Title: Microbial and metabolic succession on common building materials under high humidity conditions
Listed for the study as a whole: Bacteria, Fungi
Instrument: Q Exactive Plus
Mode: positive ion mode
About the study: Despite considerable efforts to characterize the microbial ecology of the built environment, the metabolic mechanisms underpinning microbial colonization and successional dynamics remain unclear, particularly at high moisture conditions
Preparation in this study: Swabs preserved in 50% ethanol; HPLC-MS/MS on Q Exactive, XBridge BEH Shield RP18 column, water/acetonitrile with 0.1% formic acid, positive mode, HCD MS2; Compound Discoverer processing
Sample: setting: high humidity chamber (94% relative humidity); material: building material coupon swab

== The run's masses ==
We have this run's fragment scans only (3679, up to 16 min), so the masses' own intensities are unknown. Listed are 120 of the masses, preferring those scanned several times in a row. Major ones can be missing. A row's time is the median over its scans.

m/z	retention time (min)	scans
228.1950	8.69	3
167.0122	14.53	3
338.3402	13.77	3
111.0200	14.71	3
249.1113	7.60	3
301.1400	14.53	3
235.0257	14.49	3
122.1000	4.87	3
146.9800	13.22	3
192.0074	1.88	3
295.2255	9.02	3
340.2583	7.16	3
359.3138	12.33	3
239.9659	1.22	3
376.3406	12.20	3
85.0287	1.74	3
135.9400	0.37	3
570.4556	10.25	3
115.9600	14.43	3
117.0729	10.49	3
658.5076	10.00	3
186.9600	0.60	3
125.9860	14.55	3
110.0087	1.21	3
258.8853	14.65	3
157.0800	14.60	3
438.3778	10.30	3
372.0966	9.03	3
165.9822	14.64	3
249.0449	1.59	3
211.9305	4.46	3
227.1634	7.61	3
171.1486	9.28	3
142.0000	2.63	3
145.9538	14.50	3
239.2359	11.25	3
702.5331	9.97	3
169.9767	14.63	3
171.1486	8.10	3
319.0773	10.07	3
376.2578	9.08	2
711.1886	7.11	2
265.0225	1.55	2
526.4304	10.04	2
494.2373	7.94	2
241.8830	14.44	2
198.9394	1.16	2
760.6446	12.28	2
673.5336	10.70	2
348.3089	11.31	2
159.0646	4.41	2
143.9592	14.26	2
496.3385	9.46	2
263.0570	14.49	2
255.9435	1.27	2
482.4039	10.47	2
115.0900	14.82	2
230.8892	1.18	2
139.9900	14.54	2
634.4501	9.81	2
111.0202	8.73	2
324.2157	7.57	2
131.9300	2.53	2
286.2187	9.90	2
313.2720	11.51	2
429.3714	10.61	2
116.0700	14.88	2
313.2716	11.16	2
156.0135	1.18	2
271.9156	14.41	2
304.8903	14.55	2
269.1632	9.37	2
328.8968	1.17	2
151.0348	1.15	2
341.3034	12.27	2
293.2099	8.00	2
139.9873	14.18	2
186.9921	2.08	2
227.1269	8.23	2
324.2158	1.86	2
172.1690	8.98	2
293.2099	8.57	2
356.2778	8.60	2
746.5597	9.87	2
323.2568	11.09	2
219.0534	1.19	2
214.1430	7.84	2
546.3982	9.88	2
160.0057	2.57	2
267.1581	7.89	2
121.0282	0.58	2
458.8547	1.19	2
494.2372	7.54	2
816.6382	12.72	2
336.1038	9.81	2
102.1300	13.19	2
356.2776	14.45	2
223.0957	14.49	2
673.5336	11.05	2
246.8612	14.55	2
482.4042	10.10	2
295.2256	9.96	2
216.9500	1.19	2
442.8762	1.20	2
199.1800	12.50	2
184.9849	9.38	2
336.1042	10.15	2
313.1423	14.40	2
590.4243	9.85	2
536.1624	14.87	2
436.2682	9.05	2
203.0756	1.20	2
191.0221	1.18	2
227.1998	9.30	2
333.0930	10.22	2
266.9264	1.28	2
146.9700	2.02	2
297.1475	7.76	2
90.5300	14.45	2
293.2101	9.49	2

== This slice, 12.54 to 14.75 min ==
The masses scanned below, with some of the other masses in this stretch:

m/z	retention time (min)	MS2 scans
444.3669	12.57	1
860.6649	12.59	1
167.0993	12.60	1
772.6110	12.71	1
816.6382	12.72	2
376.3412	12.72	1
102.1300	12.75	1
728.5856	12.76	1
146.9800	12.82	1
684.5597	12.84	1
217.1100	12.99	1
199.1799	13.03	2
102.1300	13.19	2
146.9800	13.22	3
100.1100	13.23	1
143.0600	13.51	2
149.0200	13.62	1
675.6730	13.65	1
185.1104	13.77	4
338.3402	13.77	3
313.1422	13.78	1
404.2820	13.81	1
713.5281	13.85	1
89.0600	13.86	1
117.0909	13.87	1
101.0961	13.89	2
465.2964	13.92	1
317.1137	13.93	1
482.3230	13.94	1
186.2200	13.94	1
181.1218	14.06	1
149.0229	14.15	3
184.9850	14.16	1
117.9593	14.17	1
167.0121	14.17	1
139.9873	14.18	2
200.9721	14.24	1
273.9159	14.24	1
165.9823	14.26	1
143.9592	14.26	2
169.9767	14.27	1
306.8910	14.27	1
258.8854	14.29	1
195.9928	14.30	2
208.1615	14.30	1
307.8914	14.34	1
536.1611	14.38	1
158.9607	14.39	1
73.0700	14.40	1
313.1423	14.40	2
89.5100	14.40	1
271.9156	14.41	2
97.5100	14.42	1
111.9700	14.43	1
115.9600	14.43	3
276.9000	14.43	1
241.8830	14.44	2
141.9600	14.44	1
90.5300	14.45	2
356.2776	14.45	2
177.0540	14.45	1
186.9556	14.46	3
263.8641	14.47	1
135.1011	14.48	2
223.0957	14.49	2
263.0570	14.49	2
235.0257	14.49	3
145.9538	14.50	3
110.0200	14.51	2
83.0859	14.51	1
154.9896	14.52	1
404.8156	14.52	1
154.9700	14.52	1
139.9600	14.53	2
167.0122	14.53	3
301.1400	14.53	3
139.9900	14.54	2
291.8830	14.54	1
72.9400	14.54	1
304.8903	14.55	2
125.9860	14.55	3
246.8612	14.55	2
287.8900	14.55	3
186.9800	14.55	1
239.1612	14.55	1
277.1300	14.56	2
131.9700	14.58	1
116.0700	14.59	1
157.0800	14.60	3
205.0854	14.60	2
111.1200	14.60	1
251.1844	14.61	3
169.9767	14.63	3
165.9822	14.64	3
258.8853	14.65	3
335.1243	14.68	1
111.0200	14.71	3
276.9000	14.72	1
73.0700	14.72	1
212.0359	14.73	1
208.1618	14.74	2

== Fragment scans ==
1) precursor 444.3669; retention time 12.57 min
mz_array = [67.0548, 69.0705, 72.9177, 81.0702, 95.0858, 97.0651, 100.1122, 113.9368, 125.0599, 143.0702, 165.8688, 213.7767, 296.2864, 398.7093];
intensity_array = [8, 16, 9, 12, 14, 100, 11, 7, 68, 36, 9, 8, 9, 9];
Ion formula probably C25H50NO5+. Estimated probability 0.90.
Fragment ions:
- 67.0548 C5H7+
- 69.0705 C5H9+
- 81.0702 C6H9+
- 95.0858 C7H11+
- 97.0651 C6H9O+
- 100.1122 C6H14N+
- 125.0599 C7H9O2+
- 143.0702 C7H11O3+

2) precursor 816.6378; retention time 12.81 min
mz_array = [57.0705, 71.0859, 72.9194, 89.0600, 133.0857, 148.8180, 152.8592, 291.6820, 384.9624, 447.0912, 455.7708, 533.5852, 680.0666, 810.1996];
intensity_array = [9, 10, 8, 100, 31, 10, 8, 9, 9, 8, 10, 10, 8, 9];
[M+NH4]+ of C42H86O13; a weak lead is CCCCCCCCCCCCCCCCCCOCCOCCOCCOCCOCCOCCOCCOCCOCCOCCOCCOCCO or something close to it. Estimated probability 0.52.
Candidates for C42H86O13 [M+NH4]+, with the chance of each:
- CCCCCCCCCCCCCCCCCCOCCOCCOCCOCCOCCOCCOCCOCCOCCOCCOCCOCCO 34%
- CCCCCCCCCCOCCOCCOCCOCCOCCOCCOCCOCCOCCOCCOCCOCCOCCCCCCCC 12%
- CCCCCCCCCOCCOCCOCCOCCOCCOCCOCCOCCOCCOCCOCCOCCOCCCCCCCCC 11%
- none of these 43%
Fragment ions:
- 57.0705 C4H9+
- 71.0859 C5H11+
- 89.0600 C4H9O2+
- 133.0857 C6H13O3+

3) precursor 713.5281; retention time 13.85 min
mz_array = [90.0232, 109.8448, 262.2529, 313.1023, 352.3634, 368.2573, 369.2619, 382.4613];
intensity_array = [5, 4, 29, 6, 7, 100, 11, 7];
Ranked ion formulas (unconfirmed): C39H73N2O9+ 0.10.

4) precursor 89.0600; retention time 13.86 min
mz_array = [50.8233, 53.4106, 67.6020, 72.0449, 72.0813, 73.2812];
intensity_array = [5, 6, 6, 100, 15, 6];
Ion formula probably C4H9O2+. May be an in-source fragment. Some main peaks are unassigned, so the spectrum may be mixed.

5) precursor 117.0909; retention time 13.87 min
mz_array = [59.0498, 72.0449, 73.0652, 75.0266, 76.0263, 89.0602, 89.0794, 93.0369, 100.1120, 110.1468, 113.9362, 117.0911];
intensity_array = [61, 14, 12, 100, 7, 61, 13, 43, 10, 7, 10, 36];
The ion is C6H13O2+. May be an in-source fragment.

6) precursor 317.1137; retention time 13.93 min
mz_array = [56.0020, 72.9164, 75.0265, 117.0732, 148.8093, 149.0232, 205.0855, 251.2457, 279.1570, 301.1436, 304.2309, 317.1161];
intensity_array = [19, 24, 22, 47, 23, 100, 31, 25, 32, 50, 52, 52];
Ion formula probably C16H22KO4+. A better scan would help confirm this. Some main peaks are unassigned, so the spectrum may be mixed.

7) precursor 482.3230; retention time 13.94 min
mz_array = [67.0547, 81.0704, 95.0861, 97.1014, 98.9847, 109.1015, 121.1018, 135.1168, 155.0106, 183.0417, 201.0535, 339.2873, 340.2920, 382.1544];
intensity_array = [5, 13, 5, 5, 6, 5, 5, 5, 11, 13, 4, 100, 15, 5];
A weak lead: LPA 20:1, C23H45O7P, [M+NH4]+. This ion alone may not settle the call. Estimated probability 0.52.
Fragment ions:
- 67.0547 C5H7+
- 81.0704 C6H9+
- 95.0861 C7H11+
- 97.1014 C7H13+
- 98.9847 H4O4P+
- 109.1015 C8H13+
- 121.1018 C9H13+
- 135.1168 C10H15+
- 155.0106 C3H8O5P+
- 183.0417 C5H12O5P+
- 339.2873 C21H39O3+

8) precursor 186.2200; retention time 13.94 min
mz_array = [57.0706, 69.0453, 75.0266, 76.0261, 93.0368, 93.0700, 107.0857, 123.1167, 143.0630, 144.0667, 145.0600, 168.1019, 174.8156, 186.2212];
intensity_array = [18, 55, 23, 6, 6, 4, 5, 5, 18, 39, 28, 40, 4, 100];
Ion formula probably C12H28N+. A better scan would help confirm this. Some main peaks are unassigned, so the spectrum may be mixed.

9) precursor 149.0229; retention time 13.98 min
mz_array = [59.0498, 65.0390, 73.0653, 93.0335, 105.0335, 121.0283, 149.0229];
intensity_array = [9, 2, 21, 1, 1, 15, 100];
The ion is C8H5O3+.

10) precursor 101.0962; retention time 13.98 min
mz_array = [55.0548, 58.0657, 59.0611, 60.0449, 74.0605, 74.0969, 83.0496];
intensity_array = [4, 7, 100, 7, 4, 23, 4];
Ion formula probably C6H13O+. A better scan would help confirm this. Some main peaks are unassigned, so the spectrum may be mixed.

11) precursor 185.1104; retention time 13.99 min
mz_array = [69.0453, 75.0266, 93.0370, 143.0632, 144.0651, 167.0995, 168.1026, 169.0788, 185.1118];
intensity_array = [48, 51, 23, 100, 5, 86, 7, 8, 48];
Neutral losses: H2O to 167.0995, C3H6 to 143.0632. Small ions: 69.0453 C3H5N2+.

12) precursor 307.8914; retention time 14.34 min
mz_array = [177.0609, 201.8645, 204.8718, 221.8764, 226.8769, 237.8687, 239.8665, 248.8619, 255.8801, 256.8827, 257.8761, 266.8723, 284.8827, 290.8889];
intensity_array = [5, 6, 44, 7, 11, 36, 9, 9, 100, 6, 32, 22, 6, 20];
Reads as inorganic or metal-containing ion. Estimated probability 0.80.

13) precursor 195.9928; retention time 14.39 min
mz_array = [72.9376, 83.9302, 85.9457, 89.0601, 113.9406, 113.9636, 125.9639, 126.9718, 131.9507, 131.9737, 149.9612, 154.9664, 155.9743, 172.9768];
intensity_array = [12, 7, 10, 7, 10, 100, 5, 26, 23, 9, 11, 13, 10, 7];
Reads as inorganic or metal-containing ion. Estimated probability 0.80.

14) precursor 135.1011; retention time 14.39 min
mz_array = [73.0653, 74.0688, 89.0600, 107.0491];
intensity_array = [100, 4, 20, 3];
Likely 2-(2-Ethoxyethoxy)ethanol, CCOCCOCCO (C6H14O3, [M+H]+). Estimated probability 0.80. Likely class: Organooxygen compounds.
Candidates for C6H14O3 [M+H]+, with the chance of each:
- 2-(2-Ethoxyethoxy)ethanol, CCOCCOCCO 80%
- none of these 20%
Fragment ions:
- 73.0653 C4H9O+
- 89.0600 C4H9O2+

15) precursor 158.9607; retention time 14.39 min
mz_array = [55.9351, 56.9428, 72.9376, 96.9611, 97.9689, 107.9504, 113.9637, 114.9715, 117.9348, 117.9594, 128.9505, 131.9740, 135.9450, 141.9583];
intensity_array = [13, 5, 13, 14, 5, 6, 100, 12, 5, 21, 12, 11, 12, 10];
Reads as inorganic or metal-containing ion. Estimated probability 0.80.

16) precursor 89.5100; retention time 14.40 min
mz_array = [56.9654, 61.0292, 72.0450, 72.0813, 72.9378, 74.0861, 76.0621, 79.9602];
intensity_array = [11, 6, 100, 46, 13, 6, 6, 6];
Not annotated.

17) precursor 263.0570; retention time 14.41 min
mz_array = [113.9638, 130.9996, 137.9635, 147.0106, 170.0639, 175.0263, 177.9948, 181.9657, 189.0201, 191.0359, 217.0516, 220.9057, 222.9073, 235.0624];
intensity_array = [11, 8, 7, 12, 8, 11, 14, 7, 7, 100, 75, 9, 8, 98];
Probably not a sample metabolite as such: iron adduct ion, FeC9H19O5+. Estimated probability 0.51.

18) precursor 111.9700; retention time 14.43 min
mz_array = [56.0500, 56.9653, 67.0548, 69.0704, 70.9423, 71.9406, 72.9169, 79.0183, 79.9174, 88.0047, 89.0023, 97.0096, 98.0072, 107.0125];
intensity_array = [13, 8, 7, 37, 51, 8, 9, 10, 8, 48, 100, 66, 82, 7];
No annotation.

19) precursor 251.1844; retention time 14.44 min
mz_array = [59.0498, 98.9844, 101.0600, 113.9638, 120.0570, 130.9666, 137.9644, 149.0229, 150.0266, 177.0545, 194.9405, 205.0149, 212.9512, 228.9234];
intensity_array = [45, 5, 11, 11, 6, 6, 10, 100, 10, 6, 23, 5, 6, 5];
Ion formula probably C12H27O5+. This spectrum alone may not be enough to confirm it. Some main peaks are unassigned, so the spectrum may be mixed.

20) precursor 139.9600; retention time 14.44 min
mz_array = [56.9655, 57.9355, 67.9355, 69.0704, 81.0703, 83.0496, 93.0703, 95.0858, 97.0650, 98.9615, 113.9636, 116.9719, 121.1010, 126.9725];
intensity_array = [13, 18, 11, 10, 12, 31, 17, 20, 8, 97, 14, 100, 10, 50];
Not annotated.

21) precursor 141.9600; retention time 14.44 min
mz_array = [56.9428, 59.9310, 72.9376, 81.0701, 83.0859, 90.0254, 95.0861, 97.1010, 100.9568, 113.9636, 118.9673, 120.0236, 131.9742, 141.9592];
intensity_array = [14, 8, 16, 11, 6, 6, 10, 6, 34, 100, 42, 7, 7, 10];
Unassigned.

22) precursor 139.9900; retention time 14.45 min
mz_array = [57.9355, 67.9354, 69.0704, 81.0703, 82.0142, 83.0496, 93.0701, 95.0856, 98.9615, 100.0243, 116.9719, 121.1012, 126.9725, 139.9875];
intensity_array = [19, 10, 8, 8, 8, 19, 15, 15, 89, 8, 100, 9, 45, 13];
Reads as inorganic or metal-containing ion. A better scan would help confirm this. Estimated probability 0.78.

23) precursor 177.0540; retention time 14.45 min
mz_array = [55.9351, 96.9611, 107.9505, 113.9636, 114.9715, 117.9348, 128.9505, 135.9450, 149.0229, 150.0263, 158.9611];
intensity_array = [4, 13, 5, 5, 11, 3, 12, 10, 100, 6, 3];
Tentatively Monoethyl phthalate, CCOC(=O)c1ccccc1C(=O)O (C10H10O4, [M+H-H2O]+). Estimated probability 0.52.
Candidates for C10H10O4 [M+H-H2O]+, with the chance of each:
- Monoethyl phthalate, CCOC(=O)c1ccccc1C(=O)O 52%
- none of these 48%
Fragment ions:
- 149.0229 C8H5O3+

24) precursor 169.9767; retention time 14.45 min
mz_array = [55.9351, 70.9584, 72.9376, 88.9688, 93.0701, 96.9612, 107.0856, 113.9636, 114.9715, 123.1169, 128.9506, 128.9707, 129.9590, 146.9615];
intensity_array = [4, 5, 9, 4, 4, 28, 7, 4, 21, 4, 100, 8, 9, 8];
Probably not a sample metabolite as such: iron adduct ion, FeC4H6N2O2+. Estimated probability 0.97.

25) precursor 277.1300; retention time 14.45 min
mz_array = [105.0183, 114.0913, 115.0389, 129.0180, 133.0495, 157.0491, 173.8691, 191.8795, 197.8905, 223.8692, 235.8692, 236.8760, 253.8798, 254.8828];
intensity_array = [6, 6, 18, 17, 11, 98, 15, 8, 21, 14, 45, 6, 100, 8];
Small ions: 115.0389 C5H7O3+, 105.0183 C3H5O4+.

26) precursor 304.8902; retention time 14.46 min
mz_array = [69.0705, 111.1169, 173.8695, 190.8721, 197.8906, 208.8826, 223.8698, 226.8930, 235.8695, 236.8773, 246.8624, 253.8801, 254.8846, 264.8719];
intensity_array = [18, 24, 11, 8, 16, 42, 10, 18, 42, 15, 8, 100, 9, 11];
Reads as inorganic or metal-containing ion. Estimated probability 0.80.

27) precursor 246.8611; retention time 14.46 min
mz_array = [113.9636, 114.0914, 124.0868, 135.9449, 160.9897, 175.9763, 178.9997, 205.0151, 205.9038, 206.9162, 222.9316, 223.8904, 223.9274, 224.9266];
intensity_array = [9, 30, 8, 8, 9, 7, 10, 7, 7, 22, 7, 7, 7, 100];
Reads as inorganic or metal-containing ion. Estimated probability 0.80.

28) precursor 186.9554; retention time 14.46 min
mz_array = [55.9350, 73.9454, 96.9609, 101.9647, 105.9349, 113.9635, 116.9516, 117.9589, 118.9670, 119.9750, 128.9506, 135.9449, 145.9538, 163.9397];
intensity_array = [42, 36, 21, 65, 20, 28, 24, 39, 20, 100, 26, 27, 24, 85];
Reads as inorganic or metal-containing ion. Estimated probability 0.80.

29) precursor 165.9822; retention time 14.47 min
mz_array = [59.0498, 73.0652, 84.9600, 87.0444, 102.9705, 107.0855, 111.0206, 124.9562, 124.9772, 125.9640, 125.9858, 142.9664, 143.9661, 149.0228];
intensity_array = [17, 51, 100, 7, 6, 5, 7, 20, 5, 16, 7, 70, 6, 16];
Reads as inorganic or metal-containing ion. Estimated probability 0.80.

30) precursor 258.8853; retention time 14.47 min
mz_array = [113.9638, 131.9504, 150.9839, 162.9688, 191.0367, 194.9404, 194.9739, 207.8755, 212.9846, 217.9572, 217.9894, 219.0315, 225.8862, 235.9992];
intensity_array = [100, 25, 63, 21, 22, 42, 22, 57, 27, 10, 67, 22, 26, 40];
Reads as inorganic or metal-containing ion. Estimated probability 0.80.

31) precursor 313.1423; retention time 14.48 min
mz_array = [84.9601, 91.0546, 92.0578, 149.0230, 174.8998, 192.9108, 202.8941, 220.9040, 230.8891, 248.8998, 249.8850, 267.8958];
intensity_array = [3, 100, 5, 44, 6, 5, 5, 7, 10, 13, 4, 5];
[M+H]+ of C19H20O4; a weak lead is Benzyl butyl phthalate, CCCCOC(=O)c1ccccc1C(=O)OCc1ccccc1 or something close to it. Estimated probability 0.67. Likely class: Benzene and substituted derivatives.
Fragment ions:
- 91.0546 C7H7+
- 149.0230 C8H5O3+

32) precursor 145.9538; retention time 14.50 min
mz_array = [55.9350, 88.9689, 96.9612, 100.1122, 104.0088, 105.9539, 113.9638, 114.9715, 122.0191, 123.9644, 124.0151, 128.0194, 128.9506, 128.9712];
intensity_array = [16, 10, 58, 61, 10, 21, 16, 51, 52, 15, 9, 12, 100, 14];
Probably not a sample metabolite as such: chromium adduct ion, CrCH4NO4+. Estimated probability 0.53.

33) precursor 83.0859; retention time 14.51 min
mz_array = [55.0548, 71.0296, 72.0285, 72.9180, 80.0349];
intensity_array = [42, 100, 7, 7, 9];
The ion is C6H11+. A better scan would help confirm this.

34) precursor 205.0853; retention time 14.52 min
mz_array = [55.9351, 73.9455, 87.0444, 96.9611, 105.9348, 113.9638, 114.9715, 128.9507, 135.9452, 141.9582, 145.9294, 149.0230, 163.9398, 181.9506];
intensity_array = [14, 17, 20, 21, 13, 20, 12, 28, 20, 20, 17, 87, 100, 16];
Ion formula probably C12H13O3+. Some main peaks are unassigned, so the spectrum may be mixed.

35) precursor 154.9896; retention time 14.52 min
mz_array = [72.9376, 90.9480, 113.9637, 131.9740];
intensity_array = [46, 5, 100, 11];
Reads as inorganic or metal-containing ion. Estimated probability 0.80.

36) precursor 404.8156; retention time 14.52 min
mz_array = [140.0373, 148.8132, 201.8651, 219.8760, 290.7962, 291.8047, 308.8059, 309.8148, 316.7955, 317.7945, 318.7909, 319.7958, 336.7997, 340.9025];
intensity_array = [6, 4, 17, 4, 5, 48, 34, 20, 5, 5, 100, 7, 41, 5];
Reads as inorganic or metal-containing ion. Estimated probability 0.80.

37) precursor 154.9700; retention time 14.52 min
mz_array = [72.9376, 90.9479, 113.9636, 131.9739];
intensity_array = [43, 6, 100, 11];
Reads as inorganic or metal-containing ion. Estimated probability 0.80.

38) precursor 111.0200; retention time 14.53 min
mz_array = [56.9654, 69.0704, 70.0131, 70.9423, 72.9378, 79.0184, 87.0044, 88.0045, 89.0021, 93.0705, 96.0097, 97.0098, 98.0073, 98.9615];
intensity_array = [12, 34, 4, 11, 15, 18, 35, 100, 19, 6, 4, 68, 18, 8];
Not annotated.

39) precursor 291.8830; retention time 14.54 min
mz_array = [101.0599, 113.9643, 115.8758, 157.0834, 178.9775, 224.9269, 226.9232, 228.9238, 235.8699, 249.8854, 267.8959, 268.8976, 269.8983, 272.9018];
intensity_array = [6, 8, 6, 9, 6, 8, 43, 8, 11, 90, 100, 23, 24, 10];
Reads as inorganic or metal-containing ion. Estimated probability 0.80.

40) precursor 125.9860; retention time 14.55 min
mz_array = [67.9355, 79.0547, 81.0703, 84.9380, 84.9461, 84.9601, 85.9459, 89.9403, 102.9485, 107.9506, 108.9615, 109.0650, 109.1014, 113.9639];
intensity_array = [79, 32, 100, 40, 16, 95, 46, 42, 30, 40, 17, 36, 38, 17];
Probably not a sample metabolite as such: calcium adduct ion, CaC3H4NO2+. A better scan would help confirm this. Estimated probability 0.73.

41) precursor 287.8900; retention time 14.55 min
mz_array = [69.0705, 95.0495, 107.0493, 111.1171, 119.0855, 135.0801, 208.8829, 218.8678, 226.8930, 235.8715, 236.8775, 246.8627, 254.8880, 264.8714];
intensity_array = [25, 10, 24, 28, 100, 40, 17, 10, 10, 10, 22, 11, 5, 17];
Small ions: 69.0705 C5H9+.

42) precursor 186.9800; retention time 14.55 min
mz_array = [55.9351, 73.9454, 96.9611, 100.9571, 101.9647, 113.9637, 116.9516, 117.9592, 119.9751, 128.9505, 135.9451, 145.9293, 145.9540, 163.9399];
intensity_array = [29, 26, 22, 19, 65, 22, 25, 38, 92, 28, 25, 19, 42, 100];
Reads as inorganic or metal-containing ion. Estimated probability 0.80.

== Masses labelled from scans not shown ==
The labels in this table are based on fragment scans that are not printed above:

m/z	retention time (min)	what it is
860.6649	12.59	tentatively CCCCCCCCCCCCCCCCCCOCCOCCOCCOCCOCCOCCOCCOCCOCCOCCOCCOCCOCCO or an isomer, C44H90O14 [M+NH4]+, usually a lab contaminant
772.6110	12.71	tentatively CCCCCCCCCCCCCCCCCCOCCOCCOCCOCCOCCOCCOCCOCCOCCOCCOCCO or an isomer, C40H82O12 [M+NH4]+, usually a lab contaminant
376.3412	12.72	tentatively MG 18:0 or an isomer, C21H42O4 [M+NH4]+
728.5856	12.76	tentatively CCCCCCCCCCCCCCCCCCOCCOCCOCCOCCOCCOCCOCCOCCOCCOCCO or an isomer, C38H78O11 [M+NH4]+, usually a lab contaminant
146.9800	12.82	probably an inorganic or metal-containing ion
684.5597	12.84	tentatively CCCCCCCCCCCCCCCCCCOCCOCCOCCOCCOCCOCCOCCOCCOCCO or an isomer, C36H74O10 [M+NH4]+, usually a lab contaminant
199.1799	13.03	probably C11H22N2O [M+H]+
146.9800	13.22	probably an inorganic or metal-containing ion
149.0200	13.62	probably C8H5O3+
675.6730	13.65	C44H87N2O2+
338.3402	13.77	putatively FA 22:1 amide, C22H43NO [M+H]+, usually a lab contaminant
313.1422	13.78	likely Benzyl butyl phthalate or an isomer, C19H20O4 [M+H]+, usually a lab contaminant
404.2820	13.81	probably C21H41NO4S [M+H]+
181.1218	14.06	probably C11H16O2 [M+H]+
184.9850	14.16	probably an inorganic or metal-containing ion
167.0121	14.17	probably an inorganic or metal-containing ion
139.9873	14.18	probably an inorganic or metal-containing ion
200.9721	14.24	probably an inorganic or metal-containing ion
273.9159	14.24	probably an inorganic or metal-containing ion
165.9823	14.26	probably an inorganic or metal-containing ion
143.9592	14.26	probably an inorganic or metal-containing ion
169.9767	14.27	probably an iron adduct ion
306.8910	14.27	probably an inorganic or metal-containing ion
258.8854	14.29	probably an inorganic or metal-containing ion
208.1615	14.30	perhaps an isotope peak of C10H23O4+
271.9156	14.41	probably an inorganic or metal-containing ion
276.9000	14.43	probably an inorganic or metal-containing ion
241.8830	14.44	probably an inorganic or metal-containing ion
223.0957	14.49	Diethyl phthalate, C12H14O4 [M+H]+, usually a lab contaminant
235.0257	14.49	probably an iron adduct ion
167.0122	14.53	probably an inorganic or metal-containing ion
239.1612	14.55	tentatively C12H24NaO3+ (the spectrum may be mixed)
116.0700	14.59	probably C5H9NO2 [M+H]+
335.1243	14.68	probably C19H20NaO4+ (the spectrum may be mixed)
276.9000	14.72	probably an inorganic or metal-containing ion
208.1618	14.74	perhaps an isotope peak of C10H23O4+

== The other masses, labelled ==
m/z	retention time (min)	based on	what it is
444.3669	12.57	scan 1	tentatively C25H50NO5+
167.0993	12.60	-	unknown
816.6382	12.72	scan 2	tentatively CCCCCCCCCCCCCCCCCCOCCOCCOCCOCCOCCOCCOCCOCCOCCOCCOCCOCCO or an isomer, C42H86O13 [M+NH4]+, usually a lab contaminant
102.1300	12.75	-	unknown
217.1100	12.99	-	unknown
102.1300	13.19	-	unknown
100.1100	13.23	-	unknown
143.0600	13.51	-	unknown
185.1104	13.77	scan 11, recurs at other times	unknown (perhaps background, or a peak's tail)
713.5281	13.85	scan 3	unknown
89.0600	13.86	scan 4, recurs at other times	tentatively C4H9O2+ (the spectrum may be mixed) (perhaps background, or a peak's tail)
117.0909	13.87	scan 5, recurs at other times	probably C6H13O2+ (perhaps background, or a peak's tail)
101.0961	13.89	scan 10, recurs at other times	tentatively C6H13O+ (the spectrum may be mixed) (perhaps background, or a peak's tail)
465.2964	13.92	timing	probably [M+H]+ of the molecule that gives 482.3230 (tentatively LPA 20:1)
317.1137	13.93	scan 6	tentatively C16H22KO4+ (the spectrum may be mixed)
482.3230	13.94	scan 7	tentatively LPA 20:1, C23H45O7P [M+NH4]+
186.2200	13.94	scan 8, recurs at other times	tentatively C12H28N+ (the spectrum may be mixed) (perhaps background, or a peak's tail)
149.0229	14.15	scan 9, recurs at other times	probably C8H5O3+ (perhaps background, or a peak's tail)
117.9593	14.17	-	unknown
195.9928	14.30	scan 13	probably an inorganic or metal-containing ion
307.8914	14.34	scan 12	probably an inorganic or metal-containing ion
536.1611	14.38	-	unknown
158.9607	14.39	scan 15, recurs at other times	probably an inorganic or metal-containing ion (perhaps background, or a peak's tail)
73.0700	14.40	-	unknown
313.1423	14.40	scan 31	tentatively Benzyl butyl phthalate or an isomer, C19H20O4 [M+H]+, usually a lab contaminant
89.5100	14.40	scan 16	unknown
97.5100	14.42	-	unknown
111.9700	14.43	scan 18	unknown
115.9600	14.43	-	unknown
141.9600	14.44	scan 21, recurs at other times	unknown (perhaps background, or a peak's tail)
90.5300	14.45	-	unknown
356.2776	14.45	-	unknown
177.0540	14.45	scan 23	tentatively Monoethyl phthalate, C10H10O4 [M+H-H2O]+, usually a lab contaminant
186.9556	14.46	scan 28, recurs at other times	probably an inorganic or metal-containing ion (perhaps background, or a peak's tail)
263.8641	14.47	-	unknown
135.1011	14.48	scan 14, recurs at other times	likely 2-(2-Ethoxyethoxy)ethanol, C6H14O3 [M+H]+, usually a lab contaminant (perhaps background, or a peak's tail)
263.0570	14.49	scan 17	probably an iron adduct ion
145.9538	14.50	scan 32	probably a chromium adduct ion
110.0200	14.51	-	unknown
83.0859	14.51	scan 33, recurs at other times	probably C6H11+ (perhaps background, or a peak's tail)
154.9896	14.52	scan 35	probably an inorganic or metal-containing ion
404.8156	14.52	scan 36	probably an inorganic or metal-containing ion
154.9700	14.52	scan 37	probably an inorganic or metal-containing ion
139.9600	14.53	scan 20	unknown
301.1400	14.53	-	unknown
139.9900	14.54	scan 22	probably an inorganic or metal-containing ion
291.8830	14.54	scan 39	probably an inorganic or metal-containing ion
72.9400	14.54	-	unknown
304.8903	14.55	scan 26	probably an inorganic or metal-containing ion
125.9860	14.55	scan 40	probably a calcium adduct ion
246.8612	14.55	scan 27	probably an inorganic or metal-containing ion
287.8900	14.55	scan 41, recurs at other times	unknown (perhaps background, or a peak's tail)
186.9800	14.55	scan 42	probably an inorganic or metal-containing ion
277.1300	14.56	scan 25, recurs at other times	unknown (perhaps background, or a peak's tail)
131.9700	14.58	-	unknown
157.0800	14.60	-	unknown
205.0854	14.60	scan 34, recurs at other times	tentatively C12H13O3+ (the spectrum may be mixed) (perhaps background, or a peak's tail)
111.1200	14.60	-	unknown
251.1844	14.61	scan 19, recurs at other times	tentatively C12H27O5+ (the spectrum may be mixed) (perhaps background, or a peak's tail)
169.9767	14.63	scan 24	probably an iron adduct ion
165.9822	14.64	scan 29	probably an inorganic or metal-containing ion
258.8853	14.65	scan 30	probably an inorganic or metal-containing ion
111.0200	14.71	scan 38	unknown
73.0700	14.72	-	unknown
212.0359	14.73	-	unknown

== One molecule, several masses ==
- At 13.94 min, 2 masses probably come from one molecule, tentatively LPA 20:1 (C23H45O7P): 482.3230 [M+NH4]+ and 465.2964 [M+H]+.